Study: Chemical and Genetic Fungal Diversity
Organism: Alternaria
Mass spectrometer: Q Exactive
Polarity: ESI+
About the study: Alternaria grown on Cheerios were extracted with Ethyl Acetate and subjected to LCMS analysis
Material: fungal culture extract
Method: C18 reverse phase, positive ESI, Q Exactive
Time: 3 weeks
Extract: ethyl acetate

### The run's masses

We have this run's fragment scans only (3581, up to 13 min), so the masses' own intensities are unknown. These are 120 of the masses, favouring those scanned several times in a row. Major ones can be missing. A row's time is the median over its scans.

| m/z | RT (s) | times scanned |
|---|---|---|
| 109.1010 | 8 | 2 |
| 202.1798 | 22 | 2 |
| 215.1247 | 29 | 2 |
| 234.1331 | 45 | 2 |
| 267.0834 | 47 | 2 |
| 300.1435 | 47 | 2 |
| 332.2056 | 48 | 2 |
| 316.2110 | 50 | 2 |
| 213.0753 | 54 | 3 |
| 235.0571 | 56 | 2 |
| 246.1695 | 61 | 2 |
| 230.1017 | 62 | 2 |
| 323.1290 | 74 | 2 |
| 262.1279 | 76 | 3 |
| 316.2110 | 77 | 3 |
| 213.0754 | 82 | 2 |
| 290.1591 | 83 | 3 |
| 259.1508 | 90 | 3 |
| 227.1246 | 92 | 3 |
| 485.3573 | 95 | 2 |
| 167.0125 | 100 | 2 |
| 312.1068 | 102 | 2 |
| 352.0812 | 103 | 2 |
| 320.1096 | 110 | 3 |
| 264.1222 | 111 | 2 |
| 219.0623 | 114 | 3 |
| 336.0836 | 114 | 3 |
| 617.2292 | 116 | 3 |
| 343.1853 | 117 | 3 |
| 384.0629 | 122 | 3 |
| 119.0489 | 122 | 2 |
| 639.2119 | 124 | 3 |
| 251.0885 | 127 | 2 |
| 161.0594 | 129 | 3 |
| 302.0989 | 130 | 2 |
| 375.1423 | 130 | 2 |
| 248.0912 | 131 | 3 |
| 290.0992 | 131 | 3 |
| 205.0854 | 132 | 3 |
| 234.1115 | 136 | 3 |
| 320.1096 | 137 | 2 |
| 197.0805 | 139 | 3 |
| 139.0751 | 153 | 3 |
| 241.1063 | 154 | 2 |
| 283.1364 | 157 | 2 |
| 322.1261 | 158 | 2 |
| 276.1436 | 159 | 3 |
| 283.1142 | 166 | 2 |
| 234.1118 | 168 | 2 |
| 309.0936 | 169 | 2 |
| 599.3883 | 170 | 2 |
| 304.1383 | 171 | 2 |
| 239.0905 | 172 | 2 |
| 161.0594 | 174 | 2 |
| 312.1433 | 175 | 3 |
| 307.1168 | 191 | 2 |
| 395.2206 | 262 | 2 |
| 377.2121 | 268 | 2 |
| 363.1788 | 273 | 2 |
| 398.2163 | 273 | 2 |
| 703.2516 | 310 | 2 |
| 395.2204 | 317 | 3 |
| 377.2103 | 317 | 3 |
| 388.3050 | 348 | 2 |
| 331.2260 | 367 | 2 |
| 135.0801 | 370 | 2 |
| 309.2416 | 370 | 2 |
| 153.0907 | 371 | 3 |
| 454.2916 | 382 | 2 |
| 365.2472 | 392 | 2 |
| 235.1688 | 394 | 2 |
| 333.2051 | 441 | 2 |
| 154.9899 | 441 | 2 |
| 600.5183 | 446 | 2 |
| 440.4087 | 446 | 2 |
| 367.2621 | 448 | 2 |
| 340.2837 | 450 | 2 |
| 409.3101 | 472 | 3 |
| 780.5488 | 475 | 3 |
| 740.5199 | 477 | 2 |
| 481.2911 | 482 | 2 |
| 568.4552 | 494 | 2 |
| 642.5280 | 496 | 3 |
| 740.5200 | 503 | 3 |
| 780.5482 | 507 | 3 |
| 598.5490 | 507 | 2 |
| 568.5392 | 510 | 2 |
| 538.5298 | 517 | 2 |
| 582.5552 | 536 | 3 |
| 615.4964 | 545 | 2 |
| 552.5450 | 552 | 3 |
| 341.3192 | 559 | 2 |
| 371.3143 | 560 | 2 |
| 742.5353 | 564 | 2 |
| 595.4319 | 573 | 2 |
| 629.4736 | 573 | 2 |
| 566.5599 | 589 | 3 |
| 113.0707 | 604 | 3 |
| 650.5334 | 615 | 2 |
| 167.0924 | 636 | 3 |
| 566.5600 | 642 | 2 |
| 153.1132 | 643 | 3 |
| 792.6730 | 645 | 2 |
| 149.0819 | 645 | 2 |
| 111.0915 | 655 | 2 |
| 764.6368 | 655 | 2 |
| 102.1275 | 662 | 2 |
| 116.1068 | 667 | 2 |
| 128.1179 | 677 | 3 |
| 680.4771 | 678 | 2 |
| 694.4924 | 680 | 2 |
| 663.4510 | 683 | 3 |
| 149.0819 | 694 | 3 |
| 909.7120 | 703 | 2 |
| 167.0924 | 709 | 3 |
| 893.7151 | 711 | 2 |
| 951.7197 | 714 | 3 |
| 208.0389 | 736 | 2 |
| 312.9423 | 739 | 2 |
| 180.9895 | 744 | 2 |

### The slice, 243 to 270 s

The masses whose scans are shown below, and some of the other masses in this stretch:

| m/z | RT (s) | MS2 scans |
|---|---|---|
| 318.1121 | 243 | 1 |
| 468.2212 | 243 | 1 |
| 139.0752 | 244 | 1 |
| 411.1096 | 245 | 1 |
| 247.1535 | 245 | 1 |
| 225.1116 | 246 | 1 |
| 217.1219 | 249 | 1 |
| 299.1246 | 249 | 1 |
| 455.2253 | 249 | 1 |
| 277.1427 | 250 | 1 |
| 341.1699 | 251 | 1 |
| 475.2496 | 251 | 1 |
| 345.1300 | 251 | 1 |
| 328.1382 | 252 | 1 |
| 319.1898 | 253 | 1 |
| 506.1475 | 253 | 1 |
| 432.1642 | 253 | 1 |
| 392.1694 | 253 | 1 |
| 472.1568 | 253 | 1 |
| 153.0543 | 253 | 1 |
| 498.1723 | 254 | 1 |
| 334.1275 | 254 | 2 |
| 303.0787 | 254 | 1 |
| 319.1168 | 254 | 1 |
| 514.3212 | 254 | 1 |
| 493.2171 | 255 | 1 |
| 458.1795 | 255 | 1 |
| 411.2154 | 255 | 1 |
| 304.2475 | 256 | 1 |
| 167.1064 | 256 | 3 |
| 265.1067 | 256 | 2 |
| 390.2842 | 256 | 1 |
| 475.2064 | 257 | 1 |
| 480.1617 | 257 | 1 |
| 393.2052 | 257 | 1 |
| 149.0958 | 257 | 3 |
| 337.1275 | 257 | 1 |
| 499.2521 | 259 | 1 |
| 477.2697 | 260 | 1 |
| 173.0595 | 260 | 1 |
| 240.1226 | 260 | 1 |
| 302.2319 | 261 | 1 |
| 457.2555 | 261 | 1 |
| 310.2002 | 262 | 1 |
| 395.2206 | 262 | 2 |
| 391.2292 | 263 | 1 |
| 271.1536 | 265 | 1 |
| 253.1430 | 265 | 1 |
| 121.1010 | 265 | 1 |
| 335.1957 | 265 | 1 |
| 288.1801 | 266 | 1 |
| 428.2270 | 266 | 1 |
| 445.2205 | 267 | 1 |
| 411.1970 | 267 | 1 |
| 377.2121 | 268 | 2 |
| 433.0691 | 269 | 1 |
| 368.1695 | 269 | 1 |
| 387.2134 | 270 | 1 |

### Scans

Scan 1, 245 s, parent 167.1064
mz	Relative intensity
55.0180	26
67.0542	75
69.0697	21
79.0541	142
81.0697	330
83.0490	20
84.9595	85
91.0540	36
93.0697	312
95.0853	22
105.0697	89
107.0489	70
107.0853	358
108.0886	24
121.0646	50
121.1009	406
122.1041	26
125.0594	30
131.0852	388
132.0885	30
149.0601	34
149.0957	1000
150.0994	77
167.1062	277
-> Composition C10H15O2+; not identified further.
Annotated peaks:
167.1062: precursor
149.0957: C10H13O+ (H2O lost)
131.0852: C10H11+ (2 H2O lost)
121.0646: C8H9O+ (C2H6O lost)
107.0853: C8H11+ (C2H4O2 lost)
107.0489: C7H7O+ (C3H8O lost)
105.0697: C8H9+ (C2H6O2 lost)
93.0697: C7H9+ (C3H6O2 lost)
81.0697: C6H9+ (C4H6O2 lost)
79.0541: C6H7+ (C4H8O2 lost)
67.0542: C5H7+

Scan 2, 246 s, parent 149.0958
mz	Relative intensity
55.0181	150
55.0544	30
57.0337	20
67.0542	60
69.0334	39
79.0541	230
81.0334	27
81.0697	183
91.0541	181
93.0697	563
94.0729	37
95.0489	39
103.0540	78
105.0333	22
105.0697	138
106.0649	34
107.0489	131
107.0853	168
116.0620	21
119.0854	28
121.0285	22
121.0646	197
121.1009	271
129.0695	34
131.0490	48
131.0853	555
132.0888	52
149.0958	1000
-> Composition C10H13O+; not identified further.
Annotated peaks:
149.0958: precursor
131.0853: C10H11+ (H2O lost)
121.0646: C8H9O+ (C2H4 lost)
119.0854: C9H11+ (CH2O lost)
107.0853: C8H11+ (C2H2O lost)
107.0489: C7H7O+ (C3H6 lost)
105.0697: C8H9+ (C2H4O lost)
103.0540: C8H7+ (C2H6O lost)
95.0489: C6H7O+ (C4H6 lost)
93.0697: C7H9+ (C3H4O lost)
91.0541: C7H7+ (C3H6O lost)
81.0697: C6H9+ (C4H4O lost)
81.0334: C5H5O+ (C5H8 lost)
79.0541: C6H7+ (C4H6O lost)
69.0334: C4H5O+ (C6H8 lost)
67.0542: C5H7+ (C5H6O lost)
55.0544: C4H7+ (C6H6O lost)
55.0181: C3H3O+ (C7H10 lost)

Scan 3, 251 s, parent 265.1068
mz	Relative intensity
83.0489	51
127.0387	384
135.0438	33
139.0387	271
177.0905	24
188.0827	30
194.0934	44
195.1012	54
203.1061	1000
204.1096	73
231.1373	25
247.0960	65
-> Composition C14H17O5+; not identified further.
Annotated peaks:
247.0960: C14H15O4+ (H2O lost)
203.1061: C13H15O2+ (CH2O3 lost)
195.1012: C11H15O3+ (C3H2O2 lost)
139.0387: C7H7O3+
127.0387: C6H7O3+
83.0489: C5H7O+

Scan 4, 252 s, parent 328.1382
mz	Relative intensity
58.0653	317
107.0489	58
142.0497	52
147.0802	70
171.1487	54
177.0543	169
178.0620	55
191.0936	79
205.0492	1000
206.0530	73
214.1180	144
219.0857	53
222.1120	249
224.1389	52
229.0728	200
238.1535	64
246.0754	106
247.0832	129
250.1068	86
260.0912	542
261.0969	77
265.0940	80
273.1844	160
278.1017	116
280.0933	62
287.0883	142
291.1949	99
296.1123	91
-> Best ion formula, uncertain: C15H22NO7+.
Annotated peaks:
296.1123: C14H18NO6+ (CH4O lost)
278.1017: C14H16NO5+
260.0912: C14H14NO4+
250.1068: C13H16NO4+ (C2H6O3 lost)
247.0832: C13H13NO4+•
246.0754: C13H12NO4+
229.0728: C13H11NO3+•
222.1120: C12H16NO3+
219.0857: C9H15O6+
177.0543: C10H9O3+
147.0802: C10H11O+
107.0489: C7H7O+

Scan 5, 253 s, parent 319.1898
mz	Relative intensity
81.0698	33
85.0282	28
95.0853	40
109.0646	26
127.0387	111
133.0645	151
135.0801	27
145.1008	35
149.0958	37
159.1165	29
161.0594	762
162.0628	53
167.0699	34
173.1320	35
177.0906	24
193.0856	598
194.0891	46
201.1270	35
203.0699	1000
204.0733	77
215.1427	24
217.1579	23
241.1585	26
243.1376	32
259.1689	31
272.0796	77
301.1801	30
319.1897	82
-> Composition C19H27O4+; not identified further.
Annotated peaks:
319.1897: precursor
203.0699: C12H11O3+
193.0856: C11H13O3+
161.0594: C10H9O2+
133.0645: C9H9O+
127.0387: C6H7O3+

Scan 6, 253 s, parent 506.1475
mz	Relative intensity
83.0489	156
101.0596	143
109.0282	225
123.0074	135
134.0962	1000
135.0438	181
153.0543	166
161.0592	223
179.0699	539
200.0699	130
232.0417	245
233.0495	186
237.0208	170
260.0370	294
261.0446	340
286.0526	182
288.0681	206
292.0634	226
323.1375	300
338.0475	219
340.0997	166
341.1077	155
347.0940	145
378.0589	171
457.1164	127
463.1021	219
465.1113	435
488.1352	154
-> Ranked ion formulas (unconfirmed): C20H28NO14+ 0.58. Assuming C20H28NO14+: fragments: 341.1077 C12H21O11+, 261.0446 C6H13O11+, 200.0699 C12H10NO2+, 179.0699 C10H11O3+, 161.0592 C10H9O2+, 153.0543 C8H9O3+, 135.0438 C8H7O2+, 134.0962 C9H12N+, 109.0282 C6H5O2+, 101.0596 C5H9O2+, 83.0489 C5H7O+. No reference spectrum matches.

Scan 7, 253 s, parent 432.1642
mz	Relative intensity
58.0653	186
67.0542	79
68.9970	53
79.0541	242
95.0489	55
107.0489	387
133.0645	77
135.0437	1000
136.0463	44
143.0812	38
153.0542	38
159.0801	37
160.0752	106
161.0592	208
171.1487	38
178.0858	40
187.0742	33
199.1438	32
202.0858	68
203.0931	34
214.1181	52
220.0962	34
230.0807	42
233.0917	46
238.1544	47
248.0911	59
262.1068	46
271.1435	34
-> Composition C22H26NO8+; not identified further.
Annotated peaks:
262.1068: C14H16NO4+
248.0911: C13H14NO4+
230.0807: C13H12NO3+
202.0858: C12H12NO2+
178.0858: C10H12NO2+
161.0592: C10H9O2+
160.0752: C10H10NO+
135.0437: C8H7O2+
133.0645: C9H9O+
107.0489: C7H7O+
95.0489: C6H7O+
79.0541: C6H7+
68.9970: C3HO2+
67.0542: C5H7+
58.0653: C3H8N+

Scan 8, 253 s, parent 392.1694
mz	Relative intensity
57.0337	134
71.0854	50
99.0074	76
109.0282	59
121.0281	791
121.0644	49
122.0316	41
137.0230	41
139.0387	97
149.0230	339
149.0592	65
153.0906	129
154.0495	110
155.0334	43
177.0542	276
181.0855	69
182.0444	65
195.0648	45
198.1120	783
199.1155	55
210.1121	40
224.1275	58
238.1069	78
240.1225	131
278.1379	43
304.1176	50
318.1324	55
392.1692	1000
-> Likely formula C20H25NO7 ([M+H]+, ion C20H26NO7+).
Annotated peaks:
392.1692: precursor
318.1324: C17H20NO5+ (C3H6O2 lost)
304.1176: C16H18NO5+ (C4H8O2 lost)
278.1379: C15H20NO4+
240.1225: C12H18NO4+
238.1069: C12H16NO4+
224.1275: C12H18NO3+
210.1121: C11H16NO3+
198.1120: C10H16NO3+
195.0648: C10H11O4+
182.0444: C8H8NO4+
181.0855: C10H13O3+
177.0542: C10H9O3+
155.0334: C7H7O4+
154.0495: C7H8NO3+
153.0906: C9H13O2+
149.0592: C9H9O2+
149.0230: C8H5O3+
139.0387: C7H7O3+
137.0230: C7H5O3+
121.0644: C8H9O+
121.0281: C7H5O2+
109.0282: C6H5O2+
99.0074: C4H3O3+
71.0854: C5H11+
57.0337: C3H5O+

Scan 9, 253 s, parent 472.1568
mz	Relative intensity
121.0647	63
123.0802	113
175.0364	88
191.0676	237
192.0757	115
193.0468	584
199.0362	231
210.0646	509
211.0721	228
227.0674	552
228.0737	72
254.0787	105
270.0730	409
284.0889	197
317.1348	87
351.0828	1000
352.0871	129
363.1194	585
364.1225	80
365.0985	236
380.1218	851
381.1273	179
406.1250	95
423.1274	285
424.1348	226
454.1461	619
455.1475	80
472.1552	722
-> Formula C22H27NO9 ([M+Na]+), rings plus double bonds: 10. No structure assigned.
Annotated peaks:
472.1552: precursor
454.1461: C22H25NNaO8+ (H2O lost)
424.1348: C21H23NNaO7+ (CH4O2 lost)
380.1218: C20H21NaO6+•
365.0985: C19H18NaO6+
363.1194: C20H20NaO5+
351.0828: C18H16NaO6+
317.1348: C16H22NaO5+
284.0889: C14H15NNaO4+
270.0730: C13H13NNaO4+
254.0787: C13H13NNaO3+
227.0674: C12H12NaO3+
211.0721: C12H12NaO2+
210.0646: C12H11NaO2+•
199.0362: C10H8NaO3+
193.0468: C8H10NaO4+
191.0676: C9H12NaO3+
175.0364: C8H8NaO3+
123.0802: C8H11O+
121.0647: C8H9O+

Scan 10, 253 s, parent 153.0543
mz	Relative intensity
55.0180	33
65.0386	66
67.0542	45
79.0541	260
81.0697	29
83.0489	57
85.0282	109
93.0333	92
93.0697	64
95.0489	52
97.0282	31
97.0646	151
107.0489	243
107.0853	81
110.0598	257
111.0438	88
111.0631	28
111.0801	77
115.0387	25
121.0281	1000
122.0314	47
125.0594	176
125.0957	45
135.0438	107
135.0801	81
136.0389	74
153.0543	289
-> Composition C8H9O3+; not identified further.
Annotated peaks:
153.0543: precursor
135.0438: C8H7O2+ (H2O lost)
125.0594: C7H9O2+ (CO lost)
121.0281: C7H5O2+ (CH4O lost)
111.0438: C6H7O2+ (C2H2O lost)
107.0489: C7H7O+ (CH2O2 lost)
97.0646: C6H9O+ (C2O2 lost)
95.0489: C6H7O+ (C2H2O2 lost)
93.0333: C6H5O+ (C2H4O2 lost)
85.0282: C4H5O2+ (C4H4O lost)
83.0489: C5H7O+ (C3H2O2 lost)
79.0541: C6H7+ (C2H2O3 lost)
67.0542: C5H7+ (C3H2O3 lost)
65.0386: C5H5+ (C3H4O3 lost)

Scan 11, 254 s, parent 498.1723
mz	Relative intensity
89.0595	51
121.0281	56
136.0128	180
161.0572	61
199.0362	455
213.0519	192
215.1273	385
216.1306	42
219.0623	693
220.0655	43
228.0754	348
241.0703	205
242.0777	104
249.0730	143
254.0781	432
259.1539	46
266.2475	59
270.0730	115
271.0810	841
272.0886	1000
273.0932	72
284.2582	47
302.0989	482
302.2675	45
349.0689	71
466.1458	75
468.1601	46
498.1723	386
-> Best ion formula, uncertain: C24H29NNaO9+.
Annotated peaks:
498.1723: precursor
466.1458: C23H25NNaO8+ (CH4O lost)
302.0989: C14H17NNaO5+
272.0886: C13H15NNaO4+
271.0810: C12H15O7+
270.0730: C13H13NNaO4+
259.1539: C13H23O5+
254.0781: C13H13NNaO3+
249.0730: C11H14NaO5+
242.0777: C12H13NNaO3+
241.0703: C11H13O6+
228.0754: C12H13NaO3+•
219.0623: C10H12NaO4+
215.1273: C11H19O4+
213.0519: C11H10NaO3+
199.0362: C10H8NaO3+
161.0572: C8H10NaO2+
121.0281: C7H5O2+
89.0595: C4H9O2+

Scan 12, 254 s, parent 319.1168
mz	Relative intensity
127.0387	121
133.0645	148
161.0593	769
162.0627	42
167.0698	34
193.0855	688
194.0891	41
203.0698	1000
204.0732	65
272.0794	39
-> Best ion formula, uncertain: C17H19O6+. Possibly formed in the source.
Annotated peaks:
203.0698: C12H11O3+
193.0855: C11H13O3+
161.0593: C10H9O2+
133.0645: C9H9O+
127.0387: C6H7O3+

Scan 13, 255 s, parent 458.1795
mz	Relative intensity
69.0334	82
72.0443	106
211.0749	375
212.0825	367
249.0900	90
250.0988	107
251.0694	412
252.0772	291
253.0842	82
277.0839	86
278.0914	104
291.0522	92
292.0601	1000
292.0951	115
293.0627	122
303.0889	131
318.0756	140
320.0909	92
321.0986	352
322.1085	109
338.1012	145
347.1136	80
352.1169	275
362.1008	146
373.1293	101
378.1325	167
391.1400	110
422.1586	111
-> Precursor loses 2 H2O to 422.1586. Small ions: 72.0443 C3H6NO+, 69.0334 C4H5O+. No formula scored well. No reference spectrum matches.

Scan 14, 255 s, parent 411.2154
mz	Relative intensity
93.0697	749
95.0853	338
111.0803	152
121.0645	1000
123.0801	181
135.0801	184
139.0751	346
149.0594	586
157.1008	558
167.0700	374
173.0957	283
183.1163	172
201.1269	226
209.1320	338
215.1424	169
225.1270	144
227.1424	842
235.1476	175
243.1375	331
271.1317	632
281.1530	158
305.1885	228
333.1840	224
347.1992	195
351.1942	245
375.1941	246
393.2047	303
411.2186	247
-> Composition C25H31O5+; not identified further.
Annotated peaks:
411.2186: precursor
393.2047: C25H29O4+ (H2O lost)
375.1941: C25H27O3+ (2 H2O lost)
351.1942: C23H27O3+ (C2H4O2 lost)
347.1992: C24H27O2+ (CH2O2 + H2O lost)
333.1840: C23H25O2+ (C2H6O3 lost)
305.1885: C22H25O+
281.1530: C19H21O2+
271.1317: C17H19O3+
243.1375: C16H19O2+
235.1476: C18H19+
227.1424: C16H19O+
225.1270: C16H17O+
215.1424: C15H19O+
209.1320: C16H17+
201.1269: C14H17O+
183.1163: C14H15+
173.0957: C12H13O+
167.0700: C9H11O3+
157.1008: C12H13+
149.0594: C9H9O2+
139.0751: C8H11O2+
135.0801: C9H11O+
123.0801: C8H11O+
121.0645: C8H9O+
111.0803: C7H11O+
95.0853: C7H11+
93.0697: C7H9+

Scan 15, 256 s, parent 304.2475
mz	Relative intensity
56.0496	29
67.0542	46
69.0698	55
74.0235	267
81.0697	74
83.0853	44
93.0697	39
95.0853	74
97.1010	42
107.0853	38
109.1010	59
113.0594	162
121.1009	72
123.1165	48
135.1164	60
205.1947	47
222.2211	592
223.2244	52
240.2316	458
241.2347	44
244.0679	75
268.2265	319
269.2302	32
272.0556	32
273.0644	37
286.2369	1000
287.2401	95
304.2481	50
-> Likely formula C16H33NO4 ([M+H]+, ion C16H34NO4+).
Annotated peaks:
304.2481: precursor
286.2369: C16H32NO3+ (H2O lost)
268.2265: C16H30NO2+ (2 H2O lost)
240.2316: C15H30NO+ (CH2O2 + H2O lost)
222.2211: C15H28N+
205.1947: C15H25+
135.1164: C10H15+
123.1165: C9H15+
113.0594: C6H9O2+
109.1010: C8H13+
97.1010: C7H13+
95.0853: C7H11+
83.0853: C6H11+
81.0697: C6H9+
74.0235: C2H4NO2+
69.0698: C5H9+
67.0542: C5H7+

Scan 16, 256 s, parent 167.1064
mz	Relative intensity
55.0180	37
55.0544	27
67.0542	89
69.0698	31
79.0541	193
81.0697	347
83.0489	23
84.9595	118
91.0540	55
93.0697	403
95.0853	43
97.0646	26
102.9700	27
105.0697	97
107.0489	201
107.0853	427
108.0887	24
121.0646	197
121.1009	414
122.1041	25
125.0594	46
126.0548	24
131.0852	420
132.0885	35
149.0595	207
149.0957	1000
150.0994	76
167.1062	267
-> Composition C10H15O2+; not identified further.
Annotated peaks:
167.1062: precursor
149.0957: C10H13O+ (H2O lost)
131.0852: C10H11+ (2 H2O lost)
125.0594: C7H9O2+ (C3H6 lost)
121.0646: C8H9O+ (C2H6O lost)
107.0853: C8H11+ (C2H4O2 lost)
107.0489: C7H7O+ (C3H8O lost)
105.0697: C8H9+ (C2H6O2 lost)
95.0853: C7H11+ (C3H4O2 lost)
93.0697: C7H9+ (C3H6O2 lost)
91.0540: C7H7+ (C3H8O2 lost)
81.0697: C6H9+ (C4H6O2 lost)
79.0541: C6H7+ (C4H8O2 lost)
67.0542: C5H7+

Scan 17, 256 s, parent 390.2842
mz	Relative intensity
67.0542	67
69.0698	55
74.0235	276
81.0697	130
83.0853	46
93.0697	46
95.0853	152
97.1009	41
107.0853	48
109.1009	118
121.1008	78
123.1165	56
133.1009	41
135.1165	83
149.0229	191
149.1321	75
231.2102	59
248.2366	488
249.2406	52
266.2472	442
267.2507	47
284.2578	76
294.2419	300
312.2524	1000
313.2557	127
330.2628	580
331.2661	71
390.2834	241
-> Likely formula C20H39NO6 ([M+H]+, ion C20H40NO6+).
Annotated peaks:
390.2834: precursor
330.2628: C18H36NO4+ (C2H4O2 lost)
312.2524: C18H34NO3+ (C2H6O3 lost)
294.2419: C18H32NO2+
284.2578: C17H34NO2+
266.2472: C17H32NO+
248.2366: C17H30N+
231.2102: C17H27+
149.1321: C11H17+
149.0229: C8H5O3+
135.1165: C10H15+
133.1009: C10H13+
123.1165: C9H15+
109.1009: C8H13+
107.0853: C8H11+
97.1009: C7H13+
95.0853: C7H11+
93.0697: C7H9+
83.0853: C6H11+
81.0697: C6H9+
74.0235: C2H4NO2+
69.0698: C5H9+
67.0542: C5H7+

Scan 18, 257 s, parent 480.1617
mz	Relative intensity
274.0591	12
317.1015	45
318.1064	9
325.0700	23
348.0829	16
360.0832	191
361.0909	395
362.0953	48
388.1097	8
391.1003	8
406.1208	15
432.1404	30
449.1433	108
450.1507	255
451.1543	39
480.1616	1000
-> Precursor loses CH2O to 450.1507. Ranked ion formulas (unconfirmed): C24H25F3NO6+ 0.48; C24H27NNaO8+ 0.18. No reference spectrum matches.

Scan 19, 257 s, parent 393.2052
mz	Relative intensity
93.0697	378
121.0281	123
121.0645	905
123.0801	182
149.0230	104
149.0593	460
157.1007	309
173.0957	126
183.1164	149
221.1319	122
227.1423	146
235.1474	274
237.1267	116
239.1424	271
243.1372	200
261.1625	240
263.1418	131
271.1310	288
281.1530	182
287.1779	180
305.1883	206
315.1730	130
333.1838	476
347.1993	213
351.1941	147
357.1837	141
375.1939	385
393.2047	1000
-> Composition C25H29O4+; not identified further.
Annotated peaks:
393.2047: precursor
375.1939: C25H27O3+ (H2O lost)
357.1837: C25H25O2+ (2 H2O lost)
351.1941: C23H27O3+ (C2H2O lost)
347.1993: C24H27O2+ (CH2O2 lost)
333.1838: C23H25O2+ (C2H4O2 lost)
315.1730: C23H23O+ (C2H6O3 lost)
305.1883: C22H25O+ (C3H4O3 lost)
287.1779: C22H23+
281.1530: C19H21O2+
263.1418: C19H19O+
261.1625: C20H21+
243.1372: C16H19O2+
239.1424: C17H19O+
237.1267: C17H17O+
235.1474: C18H19+
227.1423: C16H19O+
221.1319: C17H17+
183.1164: C14H15+
173.0957: C12H13O+
157.1007: C12H13+
149.0593: C9H9O2+
149.0230: C8H5O3+
123.0801: C8H11O+
121.0645: C8H9O+
121.0281: C7H5O2+
93.0697: C7H9+

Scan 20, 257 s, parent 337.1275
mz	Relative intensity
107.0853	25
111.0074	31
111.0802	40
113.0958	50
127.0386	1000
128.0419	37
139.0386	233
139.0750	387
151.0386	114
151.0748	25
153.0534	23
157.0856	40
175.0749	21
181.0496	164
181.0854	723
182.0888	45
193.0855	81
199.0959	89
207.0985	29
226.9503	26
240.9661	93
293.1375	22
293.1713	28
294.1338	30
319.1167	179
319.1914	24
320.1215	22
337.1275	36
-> Likely formula C17H20O7 ([M+H]+, ion C17H21O7+).
Annotated peaks:
337.1275: precursor
319.1167: C17H19O6+ (H2O lost)
199.0959: C10H15O4+
193.0855: C11H13O3+
181.0854: C10H13O3+
181.0496: C9H9O4+
151.0386: C8H7O3+
139.0750: C8H11O2+
139.0386: C7H7O3+
127.0386: C6H7O3+
113.0958: C7H13O+
111.0802: C7H11O+

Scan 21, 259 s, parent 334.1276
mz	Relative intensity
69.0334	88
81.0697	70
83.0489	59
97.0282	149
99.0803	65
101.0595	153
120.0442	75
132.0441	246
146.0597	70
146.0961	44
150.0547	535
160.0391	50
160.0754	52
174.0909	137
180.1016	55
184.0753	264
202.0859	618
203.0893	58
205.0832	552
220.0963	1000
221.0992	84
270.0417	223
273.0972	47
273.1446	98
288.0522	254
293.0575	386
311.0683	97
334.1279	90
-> Likely formula C17H19NO6 ([M+H]+, ion C17H20NO6+).
Annotated peaks:
334.1279: precursor
220.0963: C12H14NO3+
202.0859: C12H12NO2+
184.0753: C12H10NO+
180.1016: C10H14NO2+
174.0909: C11H12NO+
160.0754: C10H10NO+
160.0391: C9H6NO2+
150.0547: C8H8NO2+
146.0961: C10H12N+
146.0597: C9H8NO+
132.0441: C8H6NO+
120.0442: C7H6NO+
101.0595: C5H9O2+
99.0803: C6H11O+
97.0282: C5H5O2+
83.0489: C5H7O+
81.0697: C6H9+
69.0334: C4H5O+

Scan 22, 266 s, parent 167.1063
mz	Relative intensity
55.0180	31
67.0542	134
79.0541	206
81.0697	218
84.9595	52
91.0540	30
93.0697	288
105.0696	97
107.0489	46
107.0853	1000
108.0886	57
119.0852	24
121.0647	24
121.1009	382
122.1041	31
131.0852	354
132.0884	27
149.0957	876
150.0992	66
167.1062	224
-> Composition C10H15O2+; not identified further.
Annotated peaks:
167.1062: precursor
149.0957: C10H13O+ (H2O lost)
131.0852: C10H11+ (2 H2O lost)
107.0853: C8H11+ (C2H4O2 lost)
107.0489: C7H7O+ (C3H8O lost)
105.0696: C8H9+ (C2H6O2 lost)
93.0697: C7H9+ (C3H6O2 lost)
81.0697: C6H9+ (C4H6O2 lost)
79.0541: C6H7+ (C4H8O2 lost)
67.0542: C5H7+

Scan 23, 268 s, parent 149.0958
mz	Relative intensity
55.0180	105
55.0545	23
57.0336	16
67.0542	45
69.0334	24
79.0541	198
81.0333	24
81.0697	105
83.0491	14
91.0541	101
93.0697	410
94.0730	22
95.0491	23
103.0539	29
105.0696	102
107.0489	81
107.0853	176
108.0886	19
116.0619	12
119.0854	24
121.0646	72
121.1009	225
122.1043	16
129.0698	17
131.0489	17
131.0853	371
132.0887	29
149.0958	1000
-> Composition C10H13O+; not identified further.
Annotated peaks:
149.0958: precursor
131.0853: C10H11+ (H2O lost)
121.0646: C8H9O+ (C2H4 lost)
119.0854: C9H11+ (CH2O lost)
107.0853: C8H11+ (C2H2O lost)
107.0489: C7H7O+ (C3H6 lost)
105.0696: C8H9+ (C2H4O lost)
103.0539: C8H7+ (C2H6O lost)
95.0491: C6H7O+ (C4H6 lost)
93.0697: C7H9+ (C3H4O lost)
91.0541: C7H7+ (C3H6O lost)
81.0697: C6H9+ (C4H4O lost)
81.0333: C5H5O+ (C5H8 lost)
79.0541: C6H7+ (C4H6O lost)
69.0334: C4H5O+ (C6H8 lost)
67.0542: C5H7+ (C5H6O lost)
55.0545: C4H7+ (C6H6O lost)
55.0180: C3H3O+ (C7H10 lost)

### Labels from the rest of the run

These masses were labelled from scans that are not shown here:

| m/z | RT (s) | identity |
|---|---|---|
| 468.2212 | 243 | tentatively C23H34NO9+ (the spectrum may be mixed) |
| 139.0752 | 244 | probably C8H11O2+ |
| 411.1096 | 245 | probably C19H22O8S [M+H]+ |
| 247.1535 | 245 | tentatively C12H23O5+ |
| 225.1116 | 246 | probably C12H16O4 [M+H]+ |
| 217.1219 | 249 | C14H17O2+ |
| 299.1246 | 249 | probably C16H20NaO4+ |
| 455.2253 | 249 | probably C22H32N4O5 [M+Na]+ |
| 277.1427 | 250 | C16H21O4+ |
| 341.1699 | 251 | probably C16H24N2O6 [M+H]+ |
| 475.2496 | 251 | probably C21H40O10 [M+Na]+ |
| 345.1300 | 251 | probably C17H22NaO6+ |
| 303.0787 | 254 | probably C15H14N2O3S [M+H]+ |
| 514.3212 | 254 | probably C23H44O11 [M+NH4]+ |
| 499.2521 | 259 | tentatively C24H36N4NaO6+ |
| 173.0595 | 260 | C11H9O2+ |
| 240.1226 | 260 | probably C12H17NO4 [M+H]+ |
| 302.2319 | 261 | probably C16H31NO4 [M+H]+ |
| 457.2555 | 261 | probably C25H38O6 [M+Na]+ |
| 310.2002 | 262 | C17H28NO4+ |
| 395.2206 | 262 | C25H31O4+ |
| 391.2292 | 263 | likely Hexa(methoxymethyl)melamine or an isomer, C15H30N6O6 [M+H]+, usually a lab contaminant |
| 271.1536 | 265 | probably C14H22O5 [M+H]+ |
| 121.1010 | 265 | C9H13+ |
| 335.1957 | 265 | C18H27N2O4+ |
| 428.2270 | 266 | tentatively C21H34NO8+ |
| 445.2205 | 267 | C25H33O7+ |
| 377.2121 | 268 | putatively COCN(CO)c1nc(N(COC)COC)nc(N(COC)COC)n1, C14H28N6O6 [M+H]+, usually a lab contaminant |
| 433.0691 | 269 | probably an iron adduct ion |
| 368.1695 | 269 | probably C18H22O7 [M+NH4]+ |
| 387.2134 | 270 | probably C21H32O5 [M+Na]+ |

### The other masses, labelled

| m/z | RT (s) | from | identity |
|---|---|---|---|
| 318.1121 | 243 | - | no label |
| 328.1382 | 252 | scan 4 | tentatively C15H22NO7+ |
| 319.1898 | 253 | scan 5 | C19H27O4+ |
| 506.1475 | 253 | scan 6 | no label |
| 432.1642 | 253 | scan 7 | C22H26NO8+ |
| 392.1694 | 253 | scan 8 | probably C20H25NO7 [M+H]+ |
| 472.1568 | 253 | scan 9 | probably C22H27NO9 [M+Na]+ |
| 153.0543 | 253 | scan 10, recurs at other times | C8H9O3+ (perhaps background, or a peak's tail) |
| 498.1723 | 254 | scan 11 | tentatively C24H29NNaO9+ |
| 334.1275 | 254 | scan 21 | probably C17H19NO6 [M+H]+ |
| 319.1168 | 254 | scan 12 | tentatively C17H19O6+ |
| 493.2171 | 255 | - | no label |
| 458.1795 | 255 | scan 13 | no label |
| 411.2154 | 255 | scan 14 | C25H31O5+ |
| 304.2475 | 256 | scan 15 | probably C16H33NO4 [M+H]+ |
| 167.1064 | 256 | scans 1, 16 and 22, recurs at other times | C10H15O2+ (perhaps background, or a peak's tail) |
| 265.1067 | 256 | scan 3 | C14H17O5+ |
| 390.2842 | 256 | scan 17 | probably C20H39NO6 [M+H]+ |
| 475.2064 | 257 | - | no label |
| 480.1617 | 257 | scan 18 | no label |
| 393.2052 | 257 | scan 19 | C25H29O4+ |
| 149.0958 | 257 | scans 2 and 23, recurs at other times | C10H13O+ (perhaps background, or a peak's tail) |
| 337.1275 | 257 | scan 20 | probably C17H20O7 [M+H]+ |
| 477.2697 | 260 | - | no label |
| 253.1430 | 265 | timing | probably [M+H-H2O]+ of the molecule that gives 271.1536 (C14H22O5) |
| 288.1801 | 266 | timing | probably [M+NH4]+ of the molecule that gives 271.1536 (C14H22O5) |
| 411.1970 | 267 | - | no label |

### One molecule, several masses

- At 265 s, 3 masses probably come from one molecule, C14H22O5: 271.1536 [M+H]+, 288.1801 [M+NH4]+ and 253.1430 [M+H-H2O]+.